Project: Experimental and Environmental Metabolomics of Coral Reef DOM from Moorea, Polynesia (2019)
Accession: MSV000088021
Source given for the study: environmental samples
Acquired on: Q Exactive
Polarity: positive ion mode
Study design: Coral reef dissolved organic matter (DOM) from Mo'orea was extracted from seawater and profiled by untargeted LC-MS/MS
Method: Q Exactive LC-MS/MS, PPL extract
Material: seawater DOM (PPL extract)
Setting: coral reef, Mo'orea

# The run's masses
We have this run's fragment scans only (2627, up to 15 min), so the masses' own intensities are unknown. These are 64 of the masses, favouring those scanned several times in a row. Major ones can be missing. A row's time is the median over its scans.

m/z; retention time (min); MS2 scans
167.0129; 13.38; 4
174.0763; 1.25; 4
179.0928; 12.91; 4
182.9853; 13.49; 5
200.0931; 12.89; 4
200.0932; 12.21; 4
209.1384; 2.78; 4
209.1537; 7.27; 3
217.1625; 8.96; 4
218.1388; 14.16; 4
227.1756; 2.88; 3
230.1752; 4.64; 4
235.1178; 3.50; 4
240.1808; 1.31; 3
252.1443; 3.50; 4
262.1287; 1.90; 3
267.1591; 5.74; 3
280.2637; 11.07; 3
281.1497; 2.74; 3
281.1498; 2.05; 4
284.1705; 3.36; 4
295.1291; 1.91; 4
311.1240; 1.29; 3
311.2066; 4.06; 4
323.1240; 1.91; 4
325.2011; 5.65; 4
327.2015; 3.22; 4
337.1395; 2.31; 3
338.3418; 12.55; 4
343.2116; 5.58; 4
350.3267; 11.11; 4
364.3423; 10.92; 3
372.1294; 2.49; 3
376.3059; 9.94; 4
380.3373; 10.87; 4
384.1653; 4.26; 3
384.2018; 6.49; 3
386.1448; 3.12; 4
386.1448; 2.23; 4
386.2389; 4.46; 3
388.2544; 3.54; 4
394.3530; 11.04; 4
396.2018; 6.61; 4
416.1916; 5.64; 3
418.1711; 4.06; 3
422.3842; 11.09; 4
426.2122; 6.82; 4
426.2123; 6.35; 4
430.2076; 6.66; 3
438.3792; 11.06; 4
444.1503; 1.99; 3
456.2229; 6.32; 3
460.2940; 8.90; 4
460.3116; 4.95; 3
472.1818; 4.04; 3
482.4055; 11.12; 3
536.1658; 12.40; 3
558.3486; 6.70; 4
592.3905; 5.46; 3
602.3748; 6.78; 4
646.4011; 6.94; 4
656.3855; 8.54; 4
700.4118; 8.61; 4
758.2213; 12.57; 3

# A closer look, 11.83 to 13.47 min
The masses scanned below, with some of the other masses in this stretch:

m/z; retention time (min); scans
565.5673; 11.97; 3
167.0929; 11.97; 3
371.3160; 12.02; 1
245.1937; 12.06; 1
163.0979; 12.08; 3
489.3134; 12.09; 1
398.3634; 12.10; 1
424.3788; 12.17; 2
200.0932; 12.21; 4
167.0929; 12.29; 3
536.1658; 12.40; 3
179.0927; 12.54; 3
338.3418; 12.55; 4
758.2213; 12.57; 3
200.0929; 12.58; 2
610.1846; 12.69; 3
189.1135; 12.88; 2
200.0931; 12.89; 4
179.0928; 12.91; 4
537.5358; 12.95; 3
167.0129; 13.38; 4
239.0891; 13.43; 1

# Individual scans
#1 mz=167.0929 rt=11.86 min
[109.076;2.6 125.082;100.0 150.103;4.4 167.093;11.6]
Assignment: Likely formula C7H10N4O ([M+H]+, ion C7H11N4O+). Estimated probability 0.94. Class: Organonitrogen compounds.
Possible structures for C7H10N4O [M+H]+ (probability): CC(=O)Nc1nc(C)nc(C)n1 (in silico): 0.06 | CC(=O)Nc1nnc(C)c(C)n1 (in silico): 0.05 | N-[6-(methylamino)pyrimidin-4-yl]acetamide, CNc1cc(NC(C)=O)ncn1: 0.04 | none of these: 0.85
Peak assignments: 125.082 = C5H9N4+ loss of C2H2O | 167.093 = C7H11N4O+ (precursor)

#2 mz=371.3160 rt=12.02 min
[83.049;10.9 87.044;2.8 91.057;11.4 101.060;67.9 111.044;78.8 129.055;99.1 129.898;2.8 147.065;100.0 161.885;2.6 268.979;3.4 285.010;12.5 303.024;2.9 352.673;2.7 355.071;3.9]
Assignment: C22H42O4, [M+H]+: Di(2-ethylhexyl) adipate or an isomer (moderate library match). C(C)CCC(CC)COC(=O)CCCCC(=O)OCC(CC)CCCC.
Peak assignments: 83.049 = C5H7O+ | 101.060 = C5H9O2+ | 111.044 = C6H7O2+ | 129.055 = C6H9O3+ | 147.065 = C6H11O4+

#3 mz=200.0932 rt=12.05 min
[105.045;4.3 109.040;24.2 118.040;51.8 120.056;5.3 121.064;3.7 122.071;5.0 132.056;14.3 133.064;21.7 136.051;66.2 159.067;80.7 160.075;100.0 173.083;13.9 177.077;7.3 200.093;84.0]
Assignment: Ion formula C10H10N5+; adduct and structure open. Estimated probability 0.93.
Peak assignments: 105.045 = C6H5N2+ loss of C4H5N3 | 118.040 = C6H4N3+ loss of C4H6N2 | 120.056 = C6H6N3+ loss of C4H4N2 | 122.071 = C6H8N3+ loss of C4H2N2 | 132.056 = C7H6N3+ loss of C3H4N2 | 133.064 = C7H7N3+• | 159.067 = C8H7N4+ loss of C2H3N | 160.075 = C8H8N4+• | 173.083 = C9H9N4+ loss of HCN | 200.093 = C10H10N5+ (precursor)

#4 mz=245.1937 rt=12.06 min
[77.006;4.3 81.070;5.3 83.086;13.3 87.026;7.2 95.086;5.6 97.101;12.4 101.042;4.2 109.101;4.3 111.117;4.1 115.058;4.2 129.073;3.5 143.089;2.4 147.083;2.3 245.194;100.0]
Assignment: Likely formula C14H28OS ([M+H]+, ion C14H29OS+). Estimated probability 0.90.
Peak assignments: 77.006 = C2H5OS+ loss of C12H24 | 81.070 = C6H9+ | 83.086 = C6H11+ loss of C8H18OS | 87.026 = C4H7S+ loss of C10H22O | 95.086 = C7H11+ | 97.101 = C7H13+ loss of C7H16OS | 101.042 = C5H9S+ loss of C9H20O | 109.101 = C8H13+ | 111.117 = C8H15+ loss of C6H14OS | 115.058 = C6H11S+ loss of C8H18O | 129.073 = C7H13S+ loss of C7H16O | 143.089 = C8H15S+ loss of C6H14O | 147.083 = C7H15OS+ loss of C7H14 | 245.194 = C14H29OS+ (precursor)

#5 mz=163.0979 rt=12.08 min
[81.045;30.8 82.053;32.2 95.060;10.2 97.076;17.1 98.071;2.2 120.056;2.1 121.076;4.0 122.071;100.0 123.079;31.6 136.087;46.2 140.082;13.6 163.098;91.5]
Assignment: Ion formula C8H11N4+; adduct and structure open. Estimated probability 1.00.
Peak assignments: 81.045 = C4H5N2+ loss of C4H6N2 | 95.060 = C5H7N2+ loss of C3H4N2 | 97.076 = C5H9N2+ loss of C3H2N2 | 121.076 = C7H9N2+ loss of CH2N2 | 122.071 = C6H8N3+ loss of C2H3N | 123.079 = C6H9N3+• | 136.087 = C7H10N3+ loss of HCN | 163.098 = C8H11N4+ (precursor)

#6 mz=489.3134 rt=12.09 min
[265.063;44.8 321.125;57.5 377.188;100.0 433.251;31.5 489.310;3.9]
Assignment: Likely formula C29H45O4P ([M+H]+, ion C29H46O4P+). Estimated probability 0.95.
Peak assignments: 265.063 = C13H14O4P+ | 321.125 = C17H22O4P+ loss of C12H24 | 377.188 = C21H30O4P+ loss of C8H16 | 433.251 = C25H38O4P+ loss of C4H8 | 489.310 = C29H46O4P+ (precursor)

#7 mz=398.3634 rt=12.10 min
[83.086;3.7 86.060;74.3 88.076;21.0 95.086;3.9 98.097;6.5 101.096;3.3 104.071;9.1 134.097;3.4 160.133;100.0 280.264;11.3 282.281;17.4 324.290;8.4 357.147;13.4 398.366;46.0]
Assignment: Ion formula C24H48NO3+; adduct and structure open. Estimated probability 0.99.
Peak assignments: 86.060 = C4H8NO+ | 88.076 = C4H10NO+ | 98.097 = C6H12N+ | 104.071 = C4H10NO2+ | 160.133 = C8H18NO2+ | 280.264 = C18H34NO+ loss of C6H14O2 | 324.290 = C20H38NO2+ loss of C4H10O | 398.366 = C24H48NO3+ (precursor)

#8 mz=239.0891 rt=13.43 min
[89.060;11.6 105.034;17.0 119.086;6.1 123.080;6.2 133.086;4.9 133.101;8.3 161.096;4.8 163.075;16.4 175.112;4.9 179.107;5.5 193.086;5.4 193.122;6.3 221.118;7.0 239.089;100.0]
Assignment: Ion formula C10H16NaO5+; adduct and structure open. This ion alone may not settle the call. Estimated probability 0.94.
Peak assignments: 89.060 = C4H9O2+ loss of C6H7NaO3 | 105.034 = C7H5O+ | 119.086 = C9H11+ | 123.080 = C8H11O+ loss of C2H5NaO4 | 133.086 = C6H13O3+ loss of C4H3NaO2 | 163.075 = C10H11O2+ | 239.089 = C10H16NaO5+ (precursor)

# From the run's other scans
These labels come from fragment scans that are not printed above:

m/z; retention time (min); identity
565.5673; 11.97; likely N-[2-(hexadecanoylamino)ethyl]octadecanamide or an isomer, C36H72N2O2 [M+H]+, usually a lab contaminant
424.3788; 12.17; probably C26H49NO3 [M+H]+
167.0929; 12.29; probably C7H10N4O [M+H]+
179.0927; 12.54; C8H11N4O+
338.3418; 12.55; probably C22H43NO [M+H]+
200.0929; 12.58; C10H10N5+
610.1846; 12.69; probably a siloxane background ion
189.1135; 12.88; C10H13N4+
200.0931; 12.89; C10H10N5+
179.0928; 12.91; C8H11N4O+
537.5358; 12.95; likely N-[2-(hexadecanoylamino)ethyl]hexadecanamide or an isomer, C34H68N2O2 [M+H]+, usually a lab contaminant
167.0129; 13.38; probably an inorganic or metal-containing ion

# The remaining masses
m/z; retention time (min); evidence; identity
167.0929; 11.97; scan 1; probably C7H10N4O [M+H]+
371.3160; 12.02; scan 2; tentatively Di(2-ethylhexyl) adipate or an isomer, C22H42O4 [M+H]+, usually a lab contaminant
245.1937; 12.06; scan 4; probably C14H28OS [M+H]+
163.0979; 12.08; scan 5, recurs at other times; C8H11N4+ (perhaps background, or a peak's tail)
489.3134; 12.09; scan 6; probably C29H45O4P [M+H]+
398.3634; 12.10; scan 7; C24H48NO3+
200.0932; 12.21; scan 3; C10H10N5+
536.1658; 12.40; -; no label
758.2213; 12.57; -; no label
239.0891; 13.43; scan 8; probably C10H16NaO5+